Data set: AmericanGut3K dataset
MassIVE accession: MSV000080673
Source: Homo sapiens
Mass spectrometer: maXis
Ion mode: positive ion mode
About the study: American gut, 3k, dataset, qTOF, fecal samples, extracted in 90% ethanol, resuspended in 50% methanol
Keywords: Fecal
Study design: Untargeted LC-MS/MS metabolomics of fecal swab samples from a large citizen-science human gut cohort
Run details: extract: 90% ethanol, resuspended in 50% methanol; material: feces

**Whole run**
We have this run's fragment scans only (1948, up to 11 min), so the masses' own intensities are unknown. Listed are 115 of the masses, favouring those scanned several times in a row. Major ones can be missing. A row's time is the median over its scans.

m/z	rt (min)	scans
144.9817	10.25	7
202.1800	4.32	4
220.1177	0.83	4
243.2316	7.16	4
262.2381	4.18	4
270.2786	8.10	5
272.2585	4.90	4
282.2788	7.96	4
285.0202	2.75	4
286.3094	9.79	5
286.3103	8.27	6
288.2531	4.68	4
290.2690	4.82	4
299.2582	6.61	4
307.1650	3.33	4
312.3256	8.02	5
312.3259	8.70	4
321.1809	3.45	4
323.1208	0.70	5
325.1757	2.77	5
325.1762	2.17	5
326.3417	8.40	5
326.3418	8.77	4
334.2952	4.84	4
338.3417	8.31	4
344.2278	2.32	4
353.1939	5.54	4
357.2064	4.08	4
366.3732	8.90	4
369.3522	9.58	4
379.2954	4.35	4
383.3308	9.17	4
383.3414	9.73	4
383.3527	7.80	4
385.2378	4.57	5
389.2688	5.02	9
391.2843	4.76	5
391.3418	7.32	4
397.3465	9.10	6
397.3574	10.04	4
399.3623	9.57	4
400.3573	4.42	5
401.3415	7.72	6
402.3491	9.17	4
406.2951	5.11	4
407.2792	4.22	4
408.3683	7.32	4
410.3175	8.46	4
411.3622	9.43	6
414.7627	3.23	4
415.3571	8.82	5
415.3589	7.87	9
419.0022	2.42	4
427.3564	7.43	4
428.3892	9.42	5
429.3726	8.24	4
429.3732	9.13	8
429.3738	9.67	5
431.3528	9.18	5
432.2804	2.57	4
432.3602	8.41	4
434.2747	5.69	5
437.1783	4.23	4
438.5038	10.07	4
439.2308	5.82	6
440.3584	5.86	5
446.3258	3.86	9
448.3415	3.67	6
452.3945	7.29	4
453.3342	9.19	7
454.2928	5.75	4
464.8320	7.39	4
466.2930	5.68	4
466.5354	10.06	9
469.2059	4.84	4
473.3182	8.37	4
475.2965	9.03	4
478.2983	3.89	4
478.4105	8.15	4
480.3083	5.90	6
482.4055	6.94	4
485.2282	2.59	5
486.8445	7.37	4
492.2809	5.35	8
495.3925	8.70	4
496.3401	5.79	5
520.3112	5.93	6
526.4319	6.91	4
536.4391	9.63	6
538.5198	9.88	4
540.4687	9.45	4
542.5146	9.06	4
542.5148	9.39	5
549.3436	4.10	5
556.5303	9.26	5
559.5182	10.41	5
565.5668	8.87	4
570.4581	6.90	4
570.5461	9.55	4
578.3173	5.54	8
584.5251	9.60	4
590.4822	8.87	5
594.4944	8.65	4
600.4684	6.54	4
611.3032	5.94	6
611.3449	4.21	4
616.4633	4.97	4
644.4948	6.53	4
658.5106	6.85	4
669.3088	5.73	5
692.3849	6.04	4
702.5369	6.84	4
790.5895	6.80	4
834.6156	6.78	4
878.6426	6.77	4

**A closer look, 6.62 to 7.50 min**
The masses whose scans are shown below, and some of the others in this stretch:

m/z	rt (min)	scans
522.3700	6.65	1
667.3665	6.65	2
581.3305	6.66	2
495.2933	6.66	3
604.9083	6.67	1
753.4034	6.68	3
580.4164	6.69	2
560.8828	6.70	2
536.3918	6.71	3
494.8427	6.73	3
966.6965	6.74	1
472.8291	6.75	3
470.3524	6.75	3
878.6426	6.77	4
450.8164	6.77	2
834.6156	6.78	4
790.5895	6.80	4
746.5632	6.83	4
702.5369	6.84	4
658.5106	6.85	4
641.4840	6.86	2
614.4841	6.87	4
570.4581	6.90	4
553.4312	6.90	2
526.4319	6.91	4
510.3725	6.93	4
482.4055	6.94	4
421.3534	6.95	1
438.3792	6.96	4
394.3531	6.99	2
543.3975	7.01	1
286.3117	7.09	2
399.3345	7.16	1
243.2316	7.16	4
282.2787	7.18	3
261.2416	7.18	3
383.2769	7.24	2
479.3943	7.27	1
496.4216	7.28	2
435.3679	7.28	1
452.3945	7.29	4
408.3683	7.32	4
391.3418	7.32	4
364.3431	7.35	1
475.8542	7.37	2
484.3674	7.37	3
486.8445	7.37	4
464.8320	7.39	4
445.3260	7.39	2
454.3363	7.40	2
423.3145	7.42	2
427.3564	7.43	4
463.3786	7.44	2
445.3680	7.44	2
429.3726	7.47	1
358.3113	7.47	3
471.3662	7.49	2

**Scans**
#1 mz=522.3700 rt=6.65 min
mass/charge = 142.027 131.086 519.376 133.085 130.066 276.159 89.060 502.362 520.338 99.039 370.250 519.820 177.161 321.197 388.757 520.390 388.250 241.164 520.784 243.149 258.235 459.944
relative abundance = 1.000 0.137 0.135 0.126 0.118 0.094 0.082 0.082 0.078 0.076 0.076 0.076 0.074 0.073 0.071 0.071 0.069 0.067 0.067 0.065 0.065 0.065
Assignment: Small ions: 131.086 C10H11+, 89.060 C4H9O2+.

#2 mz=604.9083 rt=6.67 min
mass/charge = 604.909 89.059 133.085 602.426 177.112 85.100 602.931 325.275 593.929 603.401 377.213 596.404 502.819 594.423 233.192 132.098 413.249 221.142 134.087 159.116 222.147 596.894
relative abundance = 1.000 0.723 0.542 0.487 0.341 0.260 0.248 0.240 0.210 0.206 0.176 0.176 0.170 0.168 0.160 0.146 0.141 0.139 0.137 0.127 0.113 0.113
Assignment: Small ions: 89.059 C4H9O2+, 85.100 C6H13+. Commonly read as 89.059 (polyethylene glycol unit), though other structures fit.

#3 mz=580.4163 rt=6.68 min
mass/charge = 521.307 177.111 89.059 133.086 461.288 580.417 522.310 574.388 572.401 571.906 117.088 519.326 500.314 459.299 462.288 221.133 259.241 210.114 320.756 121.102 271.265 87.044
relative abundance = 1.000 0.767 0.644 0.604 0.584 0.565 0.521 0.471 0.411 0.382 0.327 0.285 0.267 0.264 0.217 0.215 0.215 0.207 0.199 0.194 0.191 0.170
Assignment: Small ions: 133.086 C6H13O3+, 89.059 C4H9O2+, 87.044 C4H7O2+. Commonly read as 133.086 (polyethylene glycol unit), 89.059 (polyethylene glycol unit), though other structures fit.

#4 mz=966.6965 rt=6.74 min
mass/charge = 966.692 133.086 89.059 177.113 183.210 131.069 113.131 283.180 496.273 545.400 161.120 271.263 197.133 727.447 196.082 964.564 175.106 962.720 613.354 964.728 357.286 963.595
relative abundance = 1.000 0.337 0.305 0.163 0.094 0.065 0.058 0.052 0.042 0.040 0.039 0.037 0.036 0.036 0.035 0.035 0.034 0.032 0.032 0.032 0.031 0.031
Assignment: Likely formula C47H96O18 ([M+NH4]+, ion C47H100NO18+). This scan alone may not settle the call. Estimated probability 0.88.
Fragment ions:
- 89.059 C4H9O2+
- 131.069 C6H11O3+
- 133.086 C6H13O3+
- 161.120 C11H15N+•
- 183.210 C13H27+
- 196.082 C6H14NO6+
- 197.133 C15H17+
- 271.263 C17H35O2+
- 496.273 C22H42NO11+
- 966.692 precursor
Structure candidates for C47H96O18 [M+NH4]+, most likely first:
- CCCCCCCCCCCCCOCCOCCOCCOCCOCCOCCOCCOCCOCCOCCOCCOCCOCCOCCOCCOCCOCCO 0.24
- CC(C)CCCCCCCCCCOCCOCCOCCOCCOCCOCCOCCOCCOCCOCCOCCOCCOCCOCCOCCOCCOCCO 0.09
- something else 0.67

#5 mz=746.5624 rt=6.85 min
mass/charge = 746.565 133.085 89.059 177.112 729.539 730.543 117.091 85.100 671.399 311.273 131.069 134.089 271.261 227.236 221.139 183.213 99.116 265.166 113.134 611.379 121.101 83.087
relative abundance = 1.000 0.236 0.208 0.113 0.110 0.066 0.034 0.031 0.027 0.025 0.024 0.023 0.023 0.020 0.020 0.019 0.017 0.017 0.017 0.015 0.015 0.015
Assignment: Likely formula C37H76O13 ([M+NH4]+, ion C37H80NO13+). Estimated probability 0.94. Likely class: Organooxygen compounds.
Fragment ions:
- 85.100 C6H13+
- 89.059 C4H9O2+
- 99.116 C7H15+
- 117.091 C6H13O2+
- 121.101 C9H13+
- 131.069 C6H11O3+
- 133.085 C6H13O3+
- 177.112 C8H17O4+
- 221.139 C10H21O5+
- 227.236 C15H31O+
- 265.166 C12H25O6+
- 271.261 C17H35O2+
- 311.273 C23H35+
- 729.539 C37H77O13+ loss of NH3
- 746.565 precursor
Structure candidates for C37H76O13 [M+NH4]+, most likely first:
- CCCCCCCCCCCCCOCCOCCOCCOCCOCCOCCOCCOCCOCCOCCOCCOCCO 0.34
- CC(C)CCCCCCCCCCOCCOCCOCCOCCOCCOCCOCCOCCOCCOCCOCCOCCO 0.06
- something else 0.60

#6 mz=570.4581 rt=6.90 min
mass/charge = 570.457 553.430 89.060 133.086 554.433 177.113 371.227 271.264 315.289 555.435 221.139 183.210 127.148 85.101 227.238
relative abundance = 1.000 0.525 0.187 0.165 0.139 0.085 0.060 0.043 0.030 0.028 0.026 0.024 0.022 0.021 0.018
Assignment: Likely formula C29H60O9 ([M+NH4]+, ion C29H64NO9+). Estimated probability 0.97. Likely class: Organooxygen compounds.
Fragment ions:
- 89.060 C4H9O2+
- 127.148 C9H19+
- 133.086 C6H13O3+
- 177.113 C8H17O4+
- 183.210 C13H27+
- 221.139 C10H21O5+
- 271.264 C17H35O2+
- 371.227 C16H35O9+
- 553.430 C29H61O9+ loss of NH3
- 570.457 precursor
Structure candidates for C29H60O9 [M+NH4]+, most likely first:
- CCCCCCCCCCCCCOCCOCCOCCOCCOCCOCCOCCOCCO 0.33
- CC(C)CCCCCCCCCCOCCOCCOCCOCCOCCOCCOCCOCCO 0.07
- something else 0.60

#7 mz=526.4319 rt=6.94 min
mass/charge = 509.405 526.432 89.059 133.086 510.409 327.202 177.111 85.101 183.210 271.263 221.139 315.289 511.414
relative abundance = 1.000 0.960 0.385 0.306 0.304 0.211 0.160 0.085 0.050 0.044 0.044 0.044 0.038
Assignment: Likely formula C27H56O8 ([M+NH4]+, ion C27H60NO8+). Estimated probability 0.92. Likely class: Organooxygen compounds.
Fragment ions:
- 85.101 C6H13+
- 183.210 C13H27+
- 271.263 C17H35O2+
- 327.202 C14H31O8+
- 509.405 C27H57O8+ loss of NH3
- 526.432 precursor
Structure candidates for C27H56O8 [M+NH4]+, most likely first:
- CCCCCCCCCCCCCOCCOCCOCCOCCOCCOCCOCCO 0.23
- CC(C)CCCCCCCCCCOCCOCCOCCOCCOCCOCCOCCO 0.16
- something else 0.61

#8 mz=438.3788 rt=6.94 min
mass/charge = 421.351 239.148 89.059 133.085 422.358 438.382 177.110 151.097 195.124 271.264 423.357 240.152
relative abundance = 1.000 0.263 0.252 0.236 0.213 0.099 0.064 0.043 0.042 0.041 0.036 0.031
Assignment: Likely formula C23H48O6 ([M+NH4]+, ion C23H52NO6+). Estimated probability 0.97. Likely class: Organooxygen compounds.
Fragment ions:
- 239.148 C10H23O6+
- 421.351 C23H49O6+ loss of NH3
- 438.382 precursor
Structure candidates for C23H48O6 [M+NH4]+, most likely first:
- 2-[2-[2-[2-(2-tridecoxyethoxy)ethoxy]ethoxy]ethoxy]ethanol, CCCCCCCCCCCCCOCCOCCOCCOCCOCCO 0.37
- CCCCCCCCCCC(C)COCCOCCOCCOCCOCCO (in silico) 0.03
- something else 0.60

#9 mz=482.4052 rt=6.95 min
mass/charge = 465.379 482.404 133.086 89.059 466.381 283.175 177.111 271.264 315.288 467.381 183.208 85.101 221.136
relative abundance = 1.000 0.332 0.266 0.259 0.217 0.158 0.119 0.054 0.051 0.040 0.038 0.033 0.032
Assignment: Likely formula C25H52O7 ([M+NH4]+, ion C25H56NO7+). Estimated probability 0.90. Likely class: Organooxygen compounds.
Fragment ions:
- 283.175 C12H27O7+
- 465.379 C25H53O7+ loss of NH3
- 482.404 precursor
Structure candidates for C25H52O7 [M+NH4]+, most likely first:
- CCCCCCCCCCCCCOCCOCCOCCOCCOCCOCCO 0.33
- CC(C)CCCCCCCCCCOCCOCCOCCOCCOCCOCCO 0.15
- something else 0.52

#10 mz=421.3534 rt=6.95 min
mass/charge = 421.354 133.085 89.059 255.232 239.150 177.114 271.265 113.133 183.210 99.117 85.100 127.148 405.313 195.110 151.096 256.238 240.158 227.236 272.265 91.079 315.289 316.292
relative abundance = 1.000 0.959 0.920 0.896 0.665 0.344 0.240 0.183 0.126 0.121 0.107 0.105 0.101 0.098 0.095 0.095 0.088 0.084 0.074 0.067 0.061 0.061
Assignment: Elutes with scan 8, and the two masses fit one molecule, C23H48O6, as [M+NH4]+ there and [M+H]+ here. The ion is then C23H49O6+.
Fragment ions:
- 85.100 C6H13+
- 99.117 C7H15+
- 113.133 C8H17+
- 127.148 C9H19+
- 151.096 C6H15O4+
- 183.210 C13H27+
- 227.236 C15H31O+
- 239.150 C10H23O6+
- 315.289 C19H39O3+
- 421.354 precursor

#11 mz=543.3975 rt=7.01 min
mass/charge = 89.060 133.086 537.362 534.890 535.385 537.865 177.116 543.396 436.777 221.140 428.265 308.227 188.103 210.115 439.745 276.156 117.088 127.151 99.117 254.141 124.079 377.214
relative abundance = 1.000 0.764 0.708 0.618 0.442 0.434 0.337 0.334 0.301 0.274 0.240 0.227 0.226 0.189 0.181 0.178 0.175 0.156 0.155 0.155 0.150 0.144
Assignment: Small ions: 99.117 C7H15+, 89.060 C4H9O2+. Commonly read as 89.060 (polyethylene glycol unit), though other structures fit.

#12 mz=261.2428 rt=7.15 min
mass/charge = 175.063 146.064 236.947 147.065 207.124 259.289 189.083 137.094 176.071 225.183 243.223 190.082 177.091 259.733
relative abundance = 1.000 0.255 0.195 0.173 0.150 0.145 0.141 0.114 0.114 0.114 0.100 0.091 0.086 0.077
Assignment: Best ion formula, uncertain: C15H33O3+. This ion alone may not settle the call.

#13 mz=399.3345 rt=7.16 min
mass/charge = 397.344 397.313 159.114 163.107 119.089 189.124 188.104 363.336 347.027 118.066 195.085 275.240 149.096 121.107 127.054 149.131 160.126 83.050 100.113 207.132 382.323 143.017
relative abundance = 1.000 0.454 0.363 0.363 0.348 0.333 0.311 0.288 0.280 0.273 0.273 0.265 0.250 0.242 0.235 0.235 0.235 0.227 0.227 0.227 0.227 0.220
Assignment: Small ions: 163.107 C6H15N2O3+, 127.054 C10H7+.

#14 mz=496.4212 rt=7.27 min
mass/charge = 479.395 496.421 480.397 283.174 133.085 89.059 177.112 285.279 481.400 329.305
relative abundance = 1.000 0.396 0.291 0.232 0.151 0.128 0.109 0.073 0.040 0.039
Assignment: [M+NH4]+ of C26H54O7; a weak lead is 3,6,9,12,15,18-Hexaoxadotriacontan-1-ol, CCCCCCCCCCCCCCOCCOCCOCCOCCOCCOCCO or something close to it. Estimated probability 0.67. Likely class: Organooxygen compounds.
Fragment ions:
- 283.174 C12H27O7+
- 479.395 C26H55O7+ loss of NH3
- 496.421 precursor

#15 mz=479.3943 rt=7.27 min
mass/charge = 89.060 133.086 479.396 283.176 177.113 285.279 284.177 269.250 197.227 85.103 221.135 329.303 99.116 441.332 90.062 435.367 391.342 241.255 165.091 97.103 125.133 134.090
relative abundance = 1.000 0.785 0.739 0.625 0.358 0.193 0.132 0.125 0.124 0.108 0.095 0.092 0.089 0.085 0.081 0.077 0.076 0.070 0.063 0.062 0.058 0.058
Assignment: Comes out with scan 14, and the two masses fit one molecule, C26H54O7, as [M+NH4]+ there and [M+H]+ here. So this ion is probably C26H55O7+.
Fragment ions:
- 99.116 C7H15+
- 125.133 C9H17+
- 165.091 C10H13O2+
- 197.227 C14H29+
- 283.176 C12H27O7+
- 285.279 C18H37O2+
- 329.303 C20H41O3+
- 391.342 C22H47O5+ loss of C4H8O2
- 435.367 C24H51O6+ loss of C2H4O
- 479.396 precursor
Structure candidates for C26H54O7 [M+H]+, most likely first:
- 3,6,9,12,15,18-Hexaoxadotriacontan-1-ol, CCCCCCCCCCCCCCOCCOCCOCCOCCOCCOCCO 0.47
- something else 0.53

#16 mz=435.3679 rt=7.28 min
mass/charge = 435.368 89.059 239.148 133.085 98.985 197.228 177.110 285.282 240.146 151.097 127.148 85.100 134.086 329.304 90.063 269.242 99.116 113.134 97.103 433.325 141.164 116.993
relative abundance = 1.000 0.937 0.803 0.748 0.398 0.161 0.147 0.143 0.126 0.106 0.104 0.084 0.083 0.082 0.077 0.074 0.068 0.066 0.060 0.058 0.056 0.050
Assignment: Likely formula C24H50O6 ([M+H]+, ion C24H51O6+). Estimated probability 0.96. Likely class: Organooxygen compounds.
Fragment ions:
- 85.100 C6H13+
- 99.116 C7H15+
- 127.148 C9H19+
- 141.164 C10H21+
- 239.148 C10H23O6+
- 329.304 C20H41O3+
- 435.368 precursor
Structure candidates for C24H50O6 [M+H]+, most likely first:
- CCCCCCCCCCCCCCOCCOCCOCCOCCOCCO 0.47
- something else 0.53

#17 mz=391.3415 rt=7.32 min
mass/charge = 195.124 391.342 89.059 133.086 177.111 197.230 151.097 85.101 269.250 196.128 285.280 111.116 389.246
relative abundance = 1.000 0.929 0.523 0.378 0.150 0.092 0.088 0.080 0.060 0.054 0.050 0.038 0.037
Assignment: Likely formula C22H46O5 ([M+H]+, ion C22H47O5+). Estimated probability 0.97. Likely class: Organooxygen compounds.
Fragment ions:
- 85.101 C6H13+
- 151.097 C6H15O4+
- 195.124 C8H19O5+
- 285.280 C18H37O2+
- 391.342 precursor
Structure candidates for C22H46O5 [M+H]+, most likely first:
- 2-[2-[2-(2-tetradecoxyethoxy)ethoxy]ethoxy]ethanol, CCCCCCCCCCCCCCOCCOCCOCCOCCO 0.48
- something else 0.52

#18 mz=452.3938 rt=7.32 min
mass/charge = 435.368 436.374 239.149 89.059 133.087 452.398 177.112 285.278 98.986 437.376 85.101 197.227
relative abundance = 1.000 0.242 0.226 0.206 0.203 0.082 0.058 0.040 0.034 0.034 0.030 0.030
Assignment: Comes out with scan 16, and the two masses fit one molecule, C24H50O6, as [M+H]+ there and [M+NH4]+ here. [M+NH4]+ of C24H50O6; a weak lead is CCCCCCCCCCCCCCOCCOCCOCCOCCOCCO or something close to it. Estimated probability 0.66. Likely class: Organooxygen compounds.
Fragment ions:
- 239.149 C10H23O6+
- 435.368 C24H51O6+ loss of NH3
- 452.398 precursor

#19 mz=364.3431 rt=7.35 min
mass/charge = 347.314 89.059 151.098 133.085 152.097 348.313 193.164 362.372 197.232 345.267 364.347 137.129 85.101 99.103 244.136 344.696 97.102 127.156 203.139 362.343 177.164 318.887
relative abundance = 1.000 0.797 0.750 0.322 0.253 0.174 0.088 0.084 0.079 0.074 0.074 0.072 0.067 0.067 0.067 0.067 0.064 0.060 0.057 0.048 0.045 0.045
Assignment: Likely formula C20H42O4 ([M+NH4]+, ion C20H46NO4+). Estimated probability 0.93. Likely class: Organooxygen compounds.
Fragment ions:
- 85.101 C6H13+
- 177.164 C13H21+
- 347.314 C20H43O4+ loss of NH3
Structure candidates for C20H42O4 [M+NH4]+, most likely first:
- 2-[2-(2-tetradecoxyethoxy)ethoxy]ethanol, CCCCCCCCCCCCCCOCCOCCOCCO 0.47
- something else 0.53

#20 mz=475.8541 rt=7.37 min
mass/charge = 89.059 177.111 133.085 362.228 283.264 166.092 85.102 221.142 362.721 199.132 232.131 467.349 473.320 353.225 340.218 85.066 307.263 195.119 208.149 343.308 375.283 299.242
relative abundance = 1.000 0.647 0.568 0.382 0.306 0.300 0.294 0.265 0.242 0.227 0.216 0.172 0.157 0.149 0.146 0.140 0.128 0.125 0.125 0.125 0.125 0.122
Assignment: Small ions: 89.059 C4H9O2+. Commonly read as 89.059 (polyethylene glycol unit), though other structures fit.

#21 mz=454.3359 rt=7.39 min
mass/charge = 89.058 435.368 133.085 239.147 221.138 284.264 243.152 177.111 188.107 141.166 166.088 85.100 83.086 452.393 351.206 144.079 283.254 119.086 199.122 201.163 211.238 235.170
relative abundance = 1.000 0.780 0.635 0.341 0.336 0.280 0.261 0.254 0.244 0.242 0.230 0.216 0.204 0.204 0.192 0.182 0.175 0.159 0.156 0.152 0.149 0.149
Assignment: Small ions: 119.086 C9H11+, 83.086 C6H11+.

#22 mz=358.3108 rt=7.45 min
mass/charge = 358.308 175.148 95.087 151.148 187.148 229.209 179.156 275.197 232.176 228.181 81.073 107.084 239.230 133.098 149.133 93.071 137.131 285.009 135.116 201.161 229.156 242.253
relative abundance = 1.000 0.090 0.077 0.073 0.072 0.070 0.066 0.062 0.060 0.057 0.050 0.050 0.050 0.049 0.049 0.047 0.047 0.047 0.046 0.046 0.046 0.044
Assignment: Best ion formula, uncertain: C24H40NO+.

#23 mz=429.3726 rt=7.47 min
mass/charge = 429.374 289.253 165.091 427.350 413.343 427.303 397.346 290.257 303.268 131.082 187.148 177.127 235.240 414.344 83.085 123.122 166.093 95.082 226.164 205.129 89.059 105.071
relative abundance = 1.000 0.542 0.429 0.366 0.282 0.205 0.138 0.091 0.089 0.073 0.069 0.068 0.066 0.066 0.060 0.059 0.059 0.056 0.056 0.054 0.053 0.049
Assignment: Ion formula C29H49O2+; adduct and structure open. Estimated probability 0.90.
Fragment ions:
- 83.085 C6H11+
- 105.071 C8H9+
- 165.091 C10H13O2+
- 177.127 C12H17O+
- 187.148 C14H19+
- 289.253 C20H33O+
- 303.268 C21H35O+
- 397.346 C28H45O+ loss of CH4O
- 413.343 C28H45O2+ loss of CH4
- 429.374 precursor

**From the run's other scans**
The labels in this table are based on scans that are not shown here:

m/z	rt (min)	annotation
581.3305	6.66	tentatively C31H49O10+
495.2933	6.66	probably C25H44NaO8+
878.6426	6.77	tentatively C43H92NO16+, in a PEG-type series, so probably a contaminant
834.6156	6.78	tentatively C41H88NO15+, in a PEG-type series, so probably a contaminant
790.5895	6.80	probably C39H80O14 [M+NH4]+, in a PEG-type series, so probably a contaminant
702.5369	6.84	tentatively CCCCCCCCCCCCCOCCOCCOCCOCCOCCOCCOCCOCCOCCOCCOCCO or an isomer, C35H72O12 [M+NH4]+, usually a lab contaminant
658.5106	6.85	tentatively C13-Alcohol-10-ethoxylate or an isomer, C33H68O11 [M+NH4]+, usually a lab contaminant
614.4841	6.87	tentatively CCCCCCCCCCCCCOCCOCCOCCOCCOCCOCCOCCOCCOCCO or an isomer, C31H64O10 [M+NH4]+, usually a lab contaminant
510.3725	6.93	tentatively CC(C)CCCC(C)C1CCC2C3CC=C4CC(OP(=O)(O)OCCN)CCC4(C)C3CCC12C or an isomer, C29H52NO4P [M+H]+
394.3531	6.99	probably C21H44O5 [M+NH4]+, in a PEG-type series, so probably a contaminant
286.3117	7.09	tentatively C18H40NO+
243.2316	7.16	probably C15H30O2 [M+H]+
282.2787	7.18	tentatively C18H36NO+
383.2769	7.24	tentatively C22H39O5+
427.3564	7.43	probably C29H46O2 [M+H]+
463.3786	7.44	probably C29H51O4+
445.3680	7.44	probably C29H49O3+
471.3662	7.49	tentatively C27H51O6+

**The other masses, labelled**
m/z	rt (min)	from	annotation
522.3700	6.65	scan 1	not assigned
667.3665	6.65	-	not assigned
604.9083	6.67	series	probably a PEG-type polymer or detergent, one of a series with steps of C2H4O
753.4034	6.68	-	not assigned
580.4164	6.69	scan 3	not assigned
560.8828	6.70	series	probably a PEG-type polymer or detergent, one of a series with steps of C2H4O
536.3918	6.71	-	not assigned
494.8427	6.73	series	probably a PEG-type polymer or detergent, one of a series with steps of C2H4O
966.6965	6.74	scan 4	probably C47H96O18 [M+NH4]+
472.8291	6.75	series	probably a PEG-type polymer or detergent, one of a series with steps of C2H4O
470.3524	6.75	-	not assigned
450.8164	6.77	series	probably a PEG-type polymer or detergent, one of a series with steps of C2H4O
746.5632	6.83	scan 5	probably C37H76O13 [M+NH4]+, in a PEG-type series, so probably a contaminant
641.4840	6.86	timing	probably [M+H]+ of the molecule that gives 658.5106 (tentatively C13-Alcohol-10-ethoxylate or an isomer), usually a lab contaminant
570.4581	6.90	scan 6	probably C29H60O9 [M+NH4]+, in a PEG-type series, so probably a contaminant
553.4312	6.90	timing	probably [M+H]+ of the molecule that gives 570.4581 (C29H60O9), in a PEG-type series, so probably a contaminant
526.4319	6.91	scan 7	probably C27H56O8 [M+NH4]+, in a PEG-type series, so probably a contaminant
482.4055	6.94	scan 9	probably C25H52O7 [M+NH4]+, in a PEG-type series, so probably a contaminant
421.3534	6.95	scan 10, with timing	probably [M+H]+ of the molecule that gives 438.3792 (C23H48O6), in a PEG-type series, so probably a contaminant
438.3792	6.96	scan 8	probably C23H48O6 [M+NH4]+, in a PEG-type series, so probably a contaminant
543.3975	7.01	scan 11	not assigned
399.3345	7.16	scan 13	not assigned
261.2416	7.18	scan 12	tentatively C15H33O3+
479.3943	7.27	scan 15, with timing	probably [M+H]+ of the molecule that gives 496.4216 (tentatively 3,6,9,12,15,18-Hexaoxadotriacontan-1-ol or an isomer), usually a lab contaminant
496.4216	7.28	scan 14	tentatively 3,6,9,12,15,18-Hexaoxadotriacontan-1-ol or an isomer, C26H54O7 [M+NH4]+, usually a lab contaminant
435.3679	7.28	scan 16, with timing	probably [M+H]+ of the molecule that gives 452.3945 (tentatively CCCCCCCCCCCCCCOCCOCCOCCOCCOCCO or an isomer), usually a lab contaminant
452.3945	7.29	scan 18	tentatively CCCCCCCCCCCCCCOCCOCCOCCOCCOCCO or an isomer, C24H50O6 [M+NH4]+, usually a lab contaminant
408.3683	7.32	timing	probably [M+NH4]+ of the molecule that gives 391.3418 (C22H46O5)
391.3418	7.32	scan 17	probably C22H46O5 [M+H]+
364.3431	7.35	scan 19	probably C20H42O4 [M+NH4]+
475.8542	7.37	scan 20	not assigned
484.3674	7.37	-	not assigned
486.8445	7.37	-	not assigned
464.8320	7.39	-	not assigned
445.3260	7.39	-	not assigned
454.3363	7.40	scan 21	not assigned
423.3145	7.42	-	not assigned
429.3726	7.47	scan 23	C29H49O2+
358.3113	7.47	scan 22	tentatively C24H40NO+

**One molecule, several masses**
- At 6.85 min, 2 masses probably come from one molecule, tentatively C13-Alcohol-10-ethoxylate or an isomer (C33H68O11), usually a lab contaminant: 658.5106 [M+NH4]+ and 641.4840 [M+H]+.
- At 6.90 min, 2 masses probably come from one molecule, C29H60O9, in a PEG-type series, so probably a contaminant: 570.4581 [M+NH4]+ and 553.4312 [M+H]+.
- At 6.96 min, 2 masses probably come from one molecule, C23H48O6, in a PEG-type series, so probably a contaminant: 438.3792 [M+NH4]+ and 421.3534 [M+H]+.
- At 7.28 min, 2 masses probably come from one molecule, tentatively 3,6,9,12,15,18-Hexaoxadotriacontan-1-ol or an isomer (C26H54O7), usually a lab contaminant: 496.4216 [M+NH4]+ and 479.3943 [M+H]+.
- At 7.29 min, 2 masses probably come from one molecule, tentatively CCCCCCCCCCCCCCOCCOCCOCCOCCOCCO or an isomer (C24H50O6), usually a lab contaminant: 452.3945 [M+NH4]+ and 435.3679 [M+H]+.
- At 7.32 min, 2 masses probably come from one molecule, C22H46O5: 391.3418 [M+H]+ and 408.3683 [M+NH4]+.